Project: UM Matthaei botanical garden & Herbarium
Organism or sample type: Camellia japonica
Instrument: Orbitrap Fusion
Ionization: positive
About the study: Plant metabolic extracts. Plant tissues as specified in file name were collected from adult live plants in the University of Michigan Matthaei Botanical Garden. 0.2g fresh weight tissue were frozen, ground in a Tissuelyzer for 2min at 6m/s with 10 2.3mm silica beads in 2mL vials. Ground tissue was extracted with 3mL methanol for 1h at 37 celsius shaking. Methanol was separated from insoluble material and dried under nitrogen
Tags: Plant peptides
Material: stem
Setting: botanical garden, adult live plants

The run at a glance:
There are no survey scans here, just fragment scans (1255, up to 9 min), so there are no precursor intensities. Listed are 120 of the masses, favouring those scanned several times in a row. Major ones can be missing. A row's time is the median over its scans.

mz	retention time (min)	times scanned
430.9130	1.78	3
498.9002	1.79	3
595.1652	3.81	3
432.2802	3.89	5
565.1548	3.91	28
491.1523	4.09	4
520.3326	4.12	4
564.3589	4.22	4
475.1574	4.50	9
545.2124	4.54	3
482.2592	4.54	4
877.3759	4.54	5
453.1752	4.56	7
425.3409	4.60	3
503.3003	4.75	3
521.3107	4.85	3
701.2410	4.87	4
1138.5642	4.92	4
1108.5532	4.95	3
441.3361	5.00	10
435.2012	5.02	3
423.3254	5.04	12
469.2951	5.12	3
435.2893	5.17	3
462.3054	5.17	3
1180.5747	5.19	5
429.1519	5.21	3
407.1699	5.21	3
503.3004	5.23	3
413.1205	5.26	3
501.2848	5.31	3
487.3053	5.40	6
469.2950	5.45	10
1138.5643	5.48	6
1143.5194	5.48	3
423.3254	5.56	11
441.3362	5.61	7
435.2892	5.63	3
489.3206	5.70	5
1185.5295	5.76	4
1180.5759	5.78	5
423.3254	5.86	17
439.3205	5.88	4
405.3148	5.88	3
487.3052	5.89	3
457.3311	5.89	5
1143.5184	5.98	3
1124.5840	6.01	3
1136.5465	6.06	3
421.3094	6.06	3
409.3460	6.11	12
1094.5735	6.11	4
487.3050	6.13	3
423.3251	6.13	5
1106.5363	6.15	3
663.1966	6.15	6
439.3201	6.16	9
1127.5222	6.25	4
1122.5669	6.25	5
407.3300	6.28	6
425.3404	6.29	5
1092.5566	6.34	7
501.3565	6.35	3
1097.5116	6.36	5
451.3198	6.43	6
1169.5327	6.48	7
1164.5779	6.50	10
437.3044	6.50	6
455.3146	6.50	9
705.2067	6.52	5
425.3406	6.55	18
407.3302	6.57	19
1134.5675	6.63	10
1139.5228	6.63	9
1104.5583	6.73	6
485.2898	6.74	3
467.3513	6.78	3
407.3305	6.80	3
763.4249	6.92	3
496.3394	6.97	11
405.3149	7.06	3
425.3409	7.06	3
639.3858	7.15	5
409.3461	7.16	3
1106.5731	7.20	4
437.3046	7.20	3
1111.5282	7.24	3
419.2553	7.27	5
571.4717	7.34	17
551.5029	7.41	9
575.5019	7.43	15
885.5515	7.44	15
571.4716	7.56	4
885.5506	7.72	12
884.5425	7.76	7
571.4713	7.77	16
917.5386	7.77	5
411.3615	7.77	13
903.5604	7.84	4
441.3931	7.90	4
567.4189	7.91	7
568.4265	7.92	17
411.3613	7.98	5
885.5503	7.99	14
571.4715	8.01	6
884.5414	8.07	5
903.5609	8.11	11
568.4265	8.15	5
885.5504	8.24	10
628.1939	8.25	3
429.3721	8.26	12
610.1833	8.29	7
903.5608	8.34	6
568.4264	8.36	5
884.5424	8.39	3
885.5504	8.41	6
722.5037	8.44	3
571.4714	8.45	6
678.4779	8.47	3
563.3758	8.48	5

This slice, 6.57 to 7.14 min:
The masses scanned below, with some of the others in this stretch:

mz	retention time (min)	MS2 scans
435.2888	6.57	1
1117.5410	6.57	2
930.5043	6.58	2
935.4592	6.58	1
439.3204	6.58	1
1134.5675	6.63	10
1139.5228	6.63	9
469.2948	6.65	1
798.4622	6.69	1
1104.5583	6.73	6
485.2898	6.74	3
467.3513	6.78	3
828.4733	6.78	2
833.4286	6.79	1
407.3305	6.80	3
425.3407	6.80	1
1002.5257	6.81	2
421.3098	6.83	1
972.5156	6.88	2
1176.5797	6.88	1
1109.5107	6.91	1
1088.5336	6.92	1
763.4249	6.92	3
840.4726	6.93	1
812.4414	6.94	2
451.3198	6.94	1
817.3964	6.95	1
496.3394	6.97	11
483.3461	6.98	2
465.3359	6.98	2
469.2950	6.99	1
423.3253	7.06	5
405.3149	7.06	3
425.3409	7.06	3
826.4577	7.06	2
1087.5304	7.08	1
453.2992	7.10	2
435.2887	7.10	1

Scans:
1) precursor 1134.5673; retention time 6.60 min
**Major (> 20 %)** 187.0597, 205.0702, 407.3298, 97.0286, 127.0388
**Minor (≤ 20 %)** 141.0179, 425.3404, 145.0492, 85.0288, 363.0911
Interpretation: Ion C54H88NO24+, likely [M+NH4]+ of C54H84O24; structure open. Confidence 0.99. Likely class: Prenol lipids.

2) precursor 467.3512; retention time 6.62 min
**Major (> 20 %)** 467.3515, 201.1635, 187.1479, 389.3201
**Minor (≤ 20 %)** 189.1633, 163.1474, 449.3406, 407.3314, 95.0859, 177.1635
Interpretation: Composition C31H47O3+; not identified further. Confidence 0.99.

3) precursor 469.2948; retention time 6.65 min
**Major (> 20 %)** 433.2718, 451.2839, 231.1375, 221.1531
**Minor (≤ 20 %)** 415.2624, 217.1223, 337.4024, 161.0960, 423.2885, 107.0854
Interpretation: Losses from the precursor: H2O to 451.2839, CH2O2 to 423.2885, 3 H2O to 415.2624. Composition C29H41O5+; not identified further. Confidence 0.97.

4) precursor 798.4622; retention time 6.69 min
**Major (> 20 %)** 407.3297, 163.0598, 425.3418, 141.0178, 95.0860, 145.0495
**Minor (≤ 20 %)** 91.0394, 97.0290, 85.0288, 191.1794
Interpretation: Ion C41H68NO14+, likely [M+NH4]+ of C41H64O14; structure open. Confidence 0.99.

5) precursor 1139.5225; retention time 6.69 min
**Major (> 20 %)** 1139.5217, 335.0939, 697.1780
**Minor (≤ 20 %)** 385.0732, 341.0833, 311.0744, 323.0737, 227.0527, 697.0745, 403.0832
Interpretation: Appears at about the same time as scan 1, and together they fit one molecule, C54H84O24, as [M+NH4]+ there and [M+Na]+ here. Tentatively CC(=O)OC1C(CO)OC(OC2C(OC3CCC4(C)C(CCC5(C)C4CC=C4C6CC(C)(C)CCC6(O)C(=O)CC45C)C3(C)C)OC(C(=O)O)C(O)C2OC2OC(CO)C(O)C(O)C2OC2OCC(O)C(O)C2O)C(O)C1O or a related isomer (C54H84O24, [M+Na]+). Confidence 0.50.
Structure candidates for C54H84O24 [M+Na]+, most likely first: CC(=O)OC1C(CO)OC(OC2C(OC3CCC4(C)C(CCC5(C)C4CC=C4C6CC(C)(C)CCC6(O)C(=O)CC45C)C3(C)C)OC(C(=O)O)C(O)C2OC2OC(CO)C(O)C(O)C2OC2OCC(O)C(O)C2O)C(O)C1O 0.10; not listed 0.90

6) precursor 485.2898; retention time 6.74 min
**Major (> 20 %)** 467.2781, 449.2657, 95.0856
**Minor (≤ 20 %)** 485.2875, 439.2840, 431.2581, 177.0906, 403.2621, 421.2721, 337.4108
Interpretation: Losses from the precursor: H2O to 467.2781, CH2O2 to 439.2840, 3 H2O to 431.2581. Ion C29H41O6+, likely [M+H]+ of C29H40O6; structure open. Confidence 0.72.

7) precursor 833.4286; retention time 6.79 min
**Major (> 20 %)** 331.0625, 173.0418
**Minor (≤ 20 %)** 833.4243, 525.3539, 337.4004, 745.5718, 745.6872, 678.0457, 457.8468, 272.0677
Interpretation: Tentative composition C42H66NaO15+. Confidence 0.81.

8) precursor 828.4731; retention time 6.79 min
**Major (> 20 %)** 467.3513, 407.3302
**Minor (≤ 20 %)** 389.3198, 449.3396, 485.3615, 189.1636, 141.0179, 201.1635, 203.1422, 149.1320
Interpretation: Ion C42H70NO15+, likely [M+NH4]+ of C42H66O15; structure open. Confidence 0.96.

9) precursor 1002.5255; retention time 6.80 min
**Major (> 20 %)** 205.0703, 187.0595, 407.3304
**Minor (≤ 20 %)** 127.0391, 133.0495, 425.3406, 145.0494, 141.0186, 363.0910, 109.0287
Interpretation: Ion C49H80NO20+, likely [M+NH4]+ of C49H76O20; structure open. Confidence 0.98.

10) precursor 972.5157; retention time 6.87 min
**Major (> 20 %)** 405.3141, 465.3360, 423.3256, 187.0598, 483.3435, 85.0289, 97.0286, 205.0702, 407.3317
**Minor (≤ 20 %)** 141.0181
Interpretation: Ion C48H78NO19+, likely [M+NH4]+ of C48H74O19; structure open. Confidence 0.94.

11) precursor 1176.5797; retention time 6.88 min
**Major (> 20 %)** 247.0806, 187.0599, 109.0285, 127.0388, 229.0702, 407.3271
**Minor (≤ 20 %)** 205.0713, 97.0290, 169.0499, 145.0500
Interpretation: Small ions: 109.0285 C6H5O2+, 97.0290 C5H5O2+.

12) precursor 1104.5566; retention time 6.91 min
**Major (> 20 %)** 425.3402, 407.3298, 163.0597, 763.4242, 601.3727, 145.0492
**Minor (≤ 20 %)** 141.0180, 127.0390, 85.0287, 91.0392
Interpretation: Tentatively CC1(C)CCC2=C(C1)C1=CCC3C4(C)CCC(OC5OC(C(=O)O)C(O)C(OC6OC(CO)C(O)C(O)C6OC6OC(CO)C(O)C(O)C6O)C5OC5OC(CO)C(O)C(O)C5O)C(C)(C)C4CCC3(C)C1(C)CC2=O or a related isomer (C53H82O23, [M+NH4]+). Confidence 0.50.
Structure candidates for C53H82O23 [M+NH4]+, most likely first: CC1(C)CCC2=C(C1)C1=CCC3C4(C)CCC(OC5OC(C(=O)O)C(O)C(OC6OC(CO)C(O)C(O)C6OC6OC(CO)C(O)C(O)C6O)C5OC5OC(CO)C(O)C(O)C5O)C(C)(C)C4CCC3(C)C1(C)CC2=O 0.21; not listed 0.79

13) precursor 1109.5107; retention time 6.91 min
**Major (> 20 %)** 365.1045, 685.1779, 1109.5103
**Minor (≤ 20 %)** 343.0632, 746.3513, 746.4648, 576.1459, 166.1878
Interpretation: Ion C53H82NaO23+, likely [M+Na]+ of C53H82O23; structure open. This ion alone may not settle the call. Confidence 0.92.

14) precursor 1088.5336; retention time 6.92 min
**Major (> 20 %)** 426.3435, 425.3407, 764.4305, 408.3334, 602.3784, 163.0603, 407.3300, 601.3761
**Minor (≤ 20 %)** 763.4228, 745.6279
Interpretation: Losses from the precursor: C12H20O10 to 764.4305. Tentative composition C53H83O23+. The selected precursor is its M+1 isotope peak.

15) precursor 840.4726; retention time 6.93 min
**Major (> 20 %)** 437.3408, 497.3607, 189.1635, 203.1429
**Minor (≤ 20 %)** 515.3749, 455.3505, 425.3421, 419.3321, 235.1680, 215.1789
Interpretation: Ion C43H70NO15+, likely [M+NH4]+ of C43H66O15; structure open. Confidence 0.82.

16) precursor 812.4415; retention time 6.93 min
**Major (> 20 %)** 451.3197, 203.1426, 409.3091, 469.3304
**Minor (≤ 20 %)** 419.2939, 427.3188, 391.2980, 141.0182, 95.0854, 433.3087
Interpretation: Ion C41H66NO15+, likely [M+NH4]+ of C41H62O15; structure open. Confidence 0.96.

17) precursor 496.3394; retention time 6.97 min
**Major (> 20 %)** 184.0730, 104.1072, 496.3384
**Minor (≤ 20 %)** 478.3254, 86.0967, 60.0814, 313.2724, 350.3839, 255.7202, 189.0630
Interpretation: Level 3: LPC 16:0 | C24H50NO7P | [M+H]+. The spectrum gives chain length, not branching or attachment site.

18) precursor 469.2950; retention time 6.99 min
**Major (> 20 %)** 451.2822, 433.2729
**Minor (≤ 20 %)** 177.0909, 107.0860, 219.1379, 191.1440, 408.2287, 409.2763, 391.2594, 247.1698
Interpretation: Losses from the precursor: 2 H2O to 433.2729. Composition C29H41O5+; not identified further.

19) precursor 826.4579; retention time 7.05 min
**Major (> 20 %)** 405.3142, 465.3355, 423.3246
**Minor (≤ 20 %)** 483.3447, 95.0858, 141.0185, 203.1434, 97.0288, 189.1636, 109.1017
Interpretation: Ion C42H68NO15+, likely [M+NH4]+ of C42H64O15; structure open. Confidence 0.96.

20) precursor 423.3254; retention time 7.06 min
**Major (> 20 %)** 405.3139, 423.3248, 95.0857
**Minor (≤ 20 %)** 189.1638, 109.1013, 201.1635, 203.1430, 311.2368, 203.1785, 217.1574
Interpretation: Composition C29H43O2+; not identified further. Confidence 0.99.

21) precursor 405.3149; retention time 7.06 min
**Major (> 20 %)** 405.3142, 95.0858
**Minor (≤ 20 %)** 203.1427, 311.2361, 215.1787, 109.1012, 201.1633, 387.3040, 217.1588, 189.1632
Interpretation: Composition C29H41O+; not identified further. Confidence 0.99.

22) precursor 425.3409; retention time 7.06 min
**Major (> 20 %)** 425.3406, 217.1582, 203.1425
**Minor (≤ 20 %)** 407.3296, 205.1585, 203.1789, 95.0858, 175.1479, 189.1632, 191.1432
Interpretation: Composition C29H45O2+; not identified further. Confidence 1.00.

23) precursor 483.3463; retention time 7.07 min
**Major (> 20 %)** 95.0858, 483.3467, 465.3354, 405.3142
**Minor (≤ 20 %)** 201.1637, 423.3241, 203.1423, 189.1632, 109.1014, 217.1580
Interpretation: Composition C31H47O4+; not identified further. Confidence 1.00. Likely class: Prenol lipids.

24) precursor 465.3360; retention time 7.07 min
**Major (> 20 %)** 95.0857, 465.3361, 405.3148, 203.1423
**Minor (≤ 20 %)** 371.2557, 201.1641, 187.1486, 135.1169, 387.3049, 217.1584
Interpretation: Losses from the precursor: C2H4O2 to 405.3148. Tentative composition C31H45O3+. Confidence 0.81.

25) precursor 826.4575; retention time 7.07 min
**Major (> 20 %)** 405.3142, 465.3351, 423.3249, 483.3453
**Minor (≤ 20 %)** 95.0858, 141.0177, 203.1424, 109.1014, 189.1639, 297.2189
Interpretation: Ion C42H68NO15+, likely [M+NH4]+ of C42H64O15; structure open. Confidence 0.95.

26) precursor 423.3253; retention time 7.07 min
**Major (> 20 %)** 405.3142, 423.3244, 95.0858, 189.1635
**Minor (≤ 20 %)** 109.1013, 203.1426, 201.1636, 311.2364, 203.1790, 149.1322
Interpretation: Composition C29H43O2+; not identified further. Confidence 0.99.

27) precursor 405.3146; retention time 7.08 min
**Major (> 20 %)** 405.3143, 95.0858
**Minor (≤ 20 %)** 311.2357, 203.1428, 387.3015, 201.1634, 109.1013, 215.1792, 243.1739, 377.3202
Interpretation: Composition C29H41O+; not identified further. Confidence 0.99.

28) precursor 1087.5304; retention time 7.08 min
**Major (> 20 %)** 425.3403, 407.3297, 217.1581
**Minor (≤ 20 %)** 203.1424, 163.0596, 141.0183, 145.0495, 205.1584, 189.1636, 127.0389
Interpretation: Tentatively CC1(C)CCC2=C(C1)C1=CCC3C4(C)CCC(OC5OC(C(=O)O)C(O)C(OC6OC(CO)C(O)C(O)C6OC6OC(CO)C(O)C(O)C6O)C5OC5OC(CO)C(O)C(O)C5O)C(C)(C)C4CCC3(C)C1(C)CC2=O or a related isomer (C53H82O23, [M+H]+). Confidence 0.52.
Structure candidates, most likely first: CC1(C)CCC2=C(C1)C1=CCC3C4(C)CCC(OC5OC(C(=O)O)C(O)C(OC6OC(CO)C(O)C(O)C6OC6OC(CO)C(O)C(O)C6O)C5OC5OC(CO)C(O)C(O)C5O)C(C)(C)C4CCC3(C)C1(C)CC2=O as [M+H]+ 0.21; Camellidin II, CC1(C)CCC2C(=O)CC3(C)C(=CCC4C5(C)CCC(OC6OC(C(=O)O)C(O)C(OC7OC(CO)C(O)C(O)C7OC7OC(CO)C(O)C(O)C7O)C6OC6OC(CO)C(O)C(O)C6O)C(C)(C)C5CCC43C)C2(O)C1 as [M+H-H2O]+ 0.07; Camellioside a, CC1(C)CCC2(O)C(=O)CC3(C)C(=CCC4C5(C)CCC(OC6OC(C(=O)O)C(O)C(OC7OC(CO)C(O)C(O)C7OC7OC(CO)C(O)C(O)C7O)C6OC6OC(CO)C(O)C(O)C6O)C(C)(C)C5CCC43C)C2C1 as [M+H-H2O]+ 0.03; not listed 0.69

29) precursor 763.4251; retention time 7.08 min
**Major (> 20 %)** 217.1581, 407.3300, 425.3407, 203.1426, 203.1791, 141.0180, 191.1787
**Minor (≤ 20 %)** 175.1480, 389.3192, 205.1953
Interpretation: Tentative composition C41H63O13+. Confidence 0.87.

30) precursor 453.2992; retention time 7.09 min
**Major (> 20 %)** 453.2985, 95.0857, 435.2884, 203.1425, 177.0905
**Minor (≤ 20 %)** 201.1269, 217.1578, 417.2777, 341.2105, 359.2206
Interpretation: Composition C29H41O4+; not identified further. Confidence 0.96.

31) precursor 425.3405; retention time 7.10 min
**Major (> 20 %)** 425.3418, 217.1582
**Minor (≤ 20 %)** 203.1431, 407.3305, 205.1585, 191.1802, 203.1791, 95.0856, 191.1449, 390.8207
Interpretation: Composition C29H45O2+; not identified further. May be an in-source fragment. Confidence 1.00.

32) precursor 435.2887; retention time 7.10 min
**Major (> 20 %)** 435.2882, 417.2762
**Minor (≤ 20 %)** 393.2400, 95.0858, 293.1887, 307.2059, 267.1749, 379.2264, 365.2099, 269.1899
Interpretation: Losses from the precursor: C4H8 to 379.2264. Tentative composition C29H39O3+. This ion alone may not settle the call.

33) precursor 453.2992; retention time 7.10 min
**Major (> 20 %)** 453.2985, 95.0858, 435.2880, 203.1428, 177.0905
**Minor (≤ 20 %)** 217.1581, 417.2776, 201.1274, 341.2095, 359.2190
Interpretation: Composition C29H41O4+; not identified further. Confidence 0.96.

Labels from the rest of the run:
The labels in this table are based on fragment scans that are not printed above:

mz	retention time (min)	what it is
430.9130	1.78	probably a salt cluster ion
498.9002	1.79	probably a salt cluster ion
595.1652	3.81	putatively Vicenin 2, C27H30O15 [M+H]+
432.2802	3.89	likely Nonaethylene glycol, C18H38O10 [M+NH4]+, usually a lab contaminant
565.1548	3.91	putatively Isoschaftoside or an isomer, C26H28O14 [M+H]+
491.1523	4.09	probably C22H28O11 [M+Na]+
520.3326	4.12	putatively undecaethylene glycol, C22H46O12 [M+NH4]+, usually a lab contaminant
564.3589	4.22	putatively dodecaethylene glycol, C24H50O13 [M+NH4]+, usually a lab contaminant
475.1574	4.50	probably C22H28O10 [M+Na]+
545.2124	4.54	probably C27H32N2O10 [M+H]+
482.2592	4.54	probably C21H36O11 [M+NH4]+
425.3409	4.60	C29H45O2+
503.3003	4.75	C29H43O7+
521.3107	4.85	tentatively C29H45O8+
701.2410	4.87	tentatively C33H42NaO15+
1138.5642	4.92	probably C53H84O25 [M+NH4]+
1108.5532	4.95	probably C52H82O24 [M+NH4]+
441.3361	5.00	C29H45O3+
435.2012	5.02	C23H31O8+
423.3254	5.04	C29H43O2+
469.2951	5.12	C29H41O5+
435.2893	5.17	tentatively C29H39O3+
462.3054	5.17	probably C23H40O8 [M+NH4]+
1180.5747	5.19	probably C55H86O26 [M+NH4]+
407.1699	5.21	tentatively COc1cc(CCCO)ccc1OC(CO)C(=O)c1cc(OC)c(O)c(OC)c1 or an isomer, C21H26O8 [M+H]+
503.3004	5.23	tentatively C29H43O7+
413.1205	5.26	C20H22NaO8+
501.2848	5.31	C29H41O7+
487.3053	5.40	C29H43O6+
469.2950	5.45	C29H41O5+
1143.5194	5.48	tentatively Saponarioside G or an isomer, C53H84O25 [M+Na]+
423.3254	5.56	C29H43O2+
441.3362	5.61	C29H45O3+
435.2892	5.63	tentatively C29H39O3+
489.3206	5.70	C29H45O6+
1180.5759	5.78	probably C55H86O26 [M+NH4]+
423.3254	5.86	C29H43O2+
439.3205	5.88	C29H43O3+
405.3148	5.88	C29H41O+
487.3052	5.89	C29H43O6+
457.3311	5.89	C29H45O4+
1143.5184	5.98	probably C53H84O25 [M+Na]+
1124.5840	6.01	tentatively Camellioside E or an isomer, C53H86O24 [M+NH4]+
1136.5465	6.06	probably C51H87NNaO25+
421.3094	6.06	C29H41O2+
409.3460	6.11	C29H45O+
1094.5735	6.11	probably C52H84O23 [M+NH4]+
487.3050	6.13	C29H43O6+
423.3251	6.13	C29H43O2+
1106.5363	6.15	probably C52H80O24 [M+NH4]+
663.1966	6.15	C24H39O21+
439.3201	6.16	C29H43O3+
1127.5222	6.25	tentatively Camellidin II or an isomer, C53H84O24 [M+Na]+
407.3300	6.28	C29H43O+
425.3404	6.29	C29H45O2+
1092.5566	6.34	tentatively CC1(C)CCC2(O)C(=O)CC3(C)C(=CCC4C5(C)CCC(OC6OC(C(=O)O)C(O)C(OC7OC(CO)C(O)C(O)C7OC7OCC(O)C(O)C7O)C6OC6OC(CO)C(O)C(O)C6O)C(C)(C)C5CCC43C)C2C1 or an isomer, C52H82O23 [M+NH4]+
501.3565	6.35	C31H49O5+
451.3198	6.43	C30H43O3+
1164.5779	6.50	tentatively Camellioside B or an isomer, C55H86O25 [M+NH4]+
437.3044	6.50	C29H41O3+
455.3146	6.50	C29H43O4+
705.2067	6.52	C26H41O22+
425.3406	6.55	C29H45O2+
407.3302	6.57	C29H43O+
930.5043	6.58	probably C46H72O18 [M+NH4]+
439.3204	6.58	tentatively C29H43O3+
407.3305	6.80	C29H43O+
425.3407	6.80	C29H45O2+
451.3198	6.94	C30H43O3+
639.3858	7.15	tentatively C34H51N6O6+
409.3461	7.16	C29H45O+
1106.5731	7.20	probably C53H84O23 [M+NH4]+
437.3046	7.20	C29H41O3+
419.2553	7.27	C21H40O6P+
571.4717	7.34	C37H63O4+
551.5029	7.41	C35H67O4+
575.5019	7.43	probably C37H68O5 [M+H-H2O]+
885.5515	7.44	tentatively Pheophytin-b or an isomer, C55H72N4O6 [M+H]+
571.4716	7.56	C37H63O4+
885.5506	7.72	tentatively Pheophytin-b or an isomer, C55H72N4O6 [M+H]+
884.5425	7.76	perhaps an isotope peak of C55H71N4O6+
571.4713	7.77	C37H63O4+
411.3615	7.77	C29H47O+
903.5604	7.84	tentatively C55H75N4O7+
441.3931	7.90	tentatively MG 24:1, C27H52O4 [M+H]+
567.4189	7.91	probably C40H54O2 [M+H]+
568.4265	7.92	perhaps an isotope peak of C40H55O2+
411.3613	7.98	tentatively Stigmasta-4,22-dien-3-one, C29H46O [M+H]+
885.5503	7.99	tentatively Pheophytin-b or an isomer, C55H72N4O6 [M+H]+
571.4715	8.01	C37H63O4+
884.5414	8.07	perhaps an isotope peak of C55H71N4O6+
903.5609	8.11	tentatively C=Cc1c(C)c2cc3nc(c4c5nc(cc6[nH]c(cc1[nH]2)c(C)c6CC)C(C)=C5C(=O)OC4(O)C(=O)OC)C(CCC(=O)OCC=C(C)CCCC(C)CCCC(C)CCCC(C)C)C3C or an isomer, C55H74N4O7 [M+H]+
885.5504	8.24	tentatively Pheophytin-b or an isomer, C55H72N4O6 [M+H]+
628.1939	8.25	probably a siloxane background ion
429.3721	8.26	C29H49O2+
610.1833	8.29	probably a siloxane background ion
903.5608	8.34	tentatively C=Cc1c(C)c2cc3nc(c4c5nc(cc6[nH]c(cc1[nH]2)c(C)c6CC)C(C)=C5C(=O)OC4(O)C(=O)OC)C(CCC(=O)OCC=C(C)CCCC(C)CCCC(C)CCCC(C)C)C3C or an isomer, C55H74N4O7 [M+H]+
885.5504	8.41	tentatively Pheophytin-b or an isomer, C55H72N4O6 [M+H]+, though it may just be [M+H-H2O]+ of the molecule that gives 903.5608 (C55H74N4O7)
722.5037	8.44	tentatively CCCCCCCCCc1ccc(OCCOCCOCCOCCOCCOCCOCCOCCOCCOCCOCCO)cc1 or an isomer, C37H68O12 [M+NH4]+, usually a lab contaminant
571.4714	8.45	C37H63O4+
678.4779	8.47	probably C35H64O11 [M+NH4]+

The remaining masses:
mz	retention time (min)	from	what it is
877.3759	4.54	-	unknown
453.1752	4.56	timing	probably [M+H]+ of the molecule that gives 475.1574 (C22H28O10)
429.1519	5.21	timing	probably [M+Na]+ of the molecule that gives 407.1699 (C21H26O8)
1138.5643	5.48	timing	probably [M+NH4]+ of the molecule that gives 1143.5194 (tentatively Saponarioside G or an isomer)
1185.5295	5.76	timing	probably [M+Na]+ of the molecule that gives 1180.5759 (C55H86O26)
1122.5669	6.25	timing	probably [M+NH4]+ of the molecule that gives 1127.5222 (tentatively Camellidin II or an isomer)
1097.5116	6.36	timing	probably [M+Na]+ of the molecule that gives 1092.5566 (C52H82O23)
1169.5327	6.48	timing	probably [M+Na]+ of the molecule that gives 1164.5779 (tentatively Camellioside B or an isomer)
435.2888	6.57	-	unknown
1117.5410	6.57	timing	probably [M+H]+ of the molecule that gives 1139.5228 (C54H84O24)
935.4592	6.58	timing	probably [M+Na]+ of the molecule that gives 930.5043 (C46H72O18)
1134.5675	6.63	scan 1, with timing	probably [M+NH4]+ of the molecule that gives 1139.5228 (C54H84O24)
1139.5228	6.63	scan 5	tentatively CC(=O)OC1C(CO)OC(OC2C(OC3CCC4(C)C(CCC5(C)C4CC=C4C6CC(C)(C)CCC6(O)C(=O)CC45C)C3(C)C)OC(C(=O)O)C(O)C2OC2OC(CO)C(O)C(O)C2OC2OCC(O)C(O)C2O)C(O)C1O or an isomer, C54H84O24 [M+Na]+
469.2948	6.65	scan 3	C29H41O5+
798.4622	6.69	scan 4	probably C41H64O14 [M+NH4]+
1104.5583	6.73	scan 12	tentatively CC1(C)CCC2=C(C1)C1=CCC3C4(C)CCC(OC5OC(C(=O)O)C(O)C(OC6OC(CO)C(O)C(O)C6OC6OC(CO)C(O)C(O)C6O)C5OC5OC(CO)C(O)C(O)C5O)C(C)(C)C4CCC3(C)C1(C)CC2=O or an isomer, C53H82O23 [M+NH4]+
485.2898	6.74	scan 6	probably C29H40O6 [M+H]+
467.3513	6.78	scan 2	C31H47O3+
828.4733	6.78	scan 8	probably C42H66O15 [M+NH4]+
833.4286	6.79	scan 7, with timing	probably [M+Na]+ of the molecule that gives 828.4733 (C42H66O15)
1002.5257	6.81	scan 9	probably C49H76O20 [M+NH4]+
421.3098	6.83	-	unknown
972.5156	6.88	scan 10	probably C48H74O19 [M+NH4]+
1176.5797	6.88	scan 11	unknown
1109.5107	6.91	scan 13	probably C53H82O23 [M+Na]+
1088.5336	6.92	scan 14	perhaps an isotope peak of C53H83O23+
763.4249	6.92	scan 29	tentatively C41H63O13+
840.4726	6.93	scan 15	probably C43H66O15 [M+NH4]+
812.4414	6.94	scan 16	probably C41H62O15 [M+NH4]+
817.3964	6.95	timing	probably [M+Na]+ of the molecule that gives 812.4414 (C41H62O15)
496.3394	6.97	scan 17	LPC 16:0, C24H50NO7P [M+H]+
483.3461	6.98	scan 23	C31H47O4+
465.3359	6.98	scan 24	tentatively C31H45O3+
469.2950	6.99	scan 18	probably C29H41O5+
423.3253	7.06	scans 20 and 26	C29H43O2+
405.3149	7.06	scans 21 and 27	C29H41O+
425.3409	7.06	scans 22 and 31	C29H45O2+
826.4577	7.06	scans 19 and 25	probably C42H64O15 [M+NH4]+
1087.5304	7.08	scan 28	tentatively CC1(C)CCC2=C(C1)C1=CCC3C4(C)CCC(OC5OC(C(=O)O)C(O)C(OC6OC(CO)C(O)C(O)C6OC6OC(CO)C(O)C(O)C6O)C5OC5OC(CO)C(O)C(O)C5O)C(C)(C)C4CCC3(C)C1(C)CC2=O or an isomer, C53H82O23 [M+H]+
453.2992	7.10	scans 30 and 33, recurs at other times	C29H41O4+ (perhaps background, or a peak's tail)
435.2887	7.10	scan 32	tentatively C29H39O3+
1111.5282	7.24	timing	probably [M+Na]+ of the molecule that gives 1106.5731 (C53H84O23)
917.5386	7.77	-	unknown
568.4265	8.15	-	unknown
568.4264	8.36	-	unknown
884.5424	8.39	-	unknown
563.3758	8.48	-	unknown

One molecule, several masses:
- At 4.50 min, 2 masses probably come from one molecule, C22H28O10: 475.1574 [M+Na]+ and 453.1752 [M+H]+.
- At 5.21 min, 2 masses probably come from one molecule, tentatively COc1cc(CCCO)ccc1OC(CO)C(=O)c1cc(OC)c(O)c(OC)c1 or an isomer (C21H26O8): 407.1699 [M+H]+ and 429.1519 [M+Na]+.
- At 5.48 min, 2 masses probably come from one molecule, tentatively Saponarioside G or an isomer (C53H84O25): 1143.5194 [M+Na]+ and 1138.5643 [M+NH4]+.
- At 5.78 min, 2 masses probably come from one molecule, C55H86O26: 1180.5759 [M+NH4]+ and 1185.5295 [M+Na]+.
- At 6.25 min, 2 masses probably come from one molecule, tentatively Camellidin II or an isomer (C53H84O24): 1127.5222 [M+Na]+ and 1122.5669 [M+NH4]+.
- At 6.34 min, 2 masses probably come from one molecule, tentatively CC1(C)CCC2(O)C(=O)CC3(C)C(=CCC4C5(C)CCC(OC6OC(C(=O)O)C(O)C(OC7OC(CO)C(O)C(O)C7OC7OCC(O)C(O)C7O)C6OC6OC(CO)C(O)C(O)C6O)C(C)(C)C5CCC43C)C2C1 or an isomer (C52H82O23): 1092.5566 [M+NH4]+ and 1097.5116 [M+Na]+.
- At 6.50 min, 2 masses probably come from one molecule, tentatively Camellioside B or an isomer (C55H86O25): 1164.5779 [M+NH4]+ and 1169.5327 [M+Na]+.
- At 6.58 min, 2 masses probably come from one molecule, C46H72O18: 930.5043 [M+NH4]+ and 935.4592 [M+Na]+.
- At 6.63 min, 3 masses probably come from one molecule, tentatively CC(=O)OC1C(CO)OC(OC2C(OC3CCC4(C)C(CCC5(C)C4CC=C4C6CC(C)(C)CCC6(O)C(=O)CC45C)C3(C)C)OC(C(=O)O)C(O)C2OC2OC(CO)C(O)C(O)C2OC2OCC(O)C(O)C2O)C(O)C1O or an isomer (C54H84O24): 1139.5228 [M+Na]+, 1117.5410 [M+H]+ and 1134.5675 [M+NH4]+.
- At 6.78 min, 2 masses probably come from one molecule, C42H66O15: 828.4733 [M+NH4]+ and 833.4286 [M+Na]+.
- At 6.94 min, 2 masses probably come from one molecule, C41H62O15: 812.4414 [M+NH4]+ and 817.3964 [M+Na]+.
- At 7.20 min, 2 masses probably come from one molecule, C53H84O23: 1106.5731 [M+NH4]+ and 1111.5282 [M+Na]+.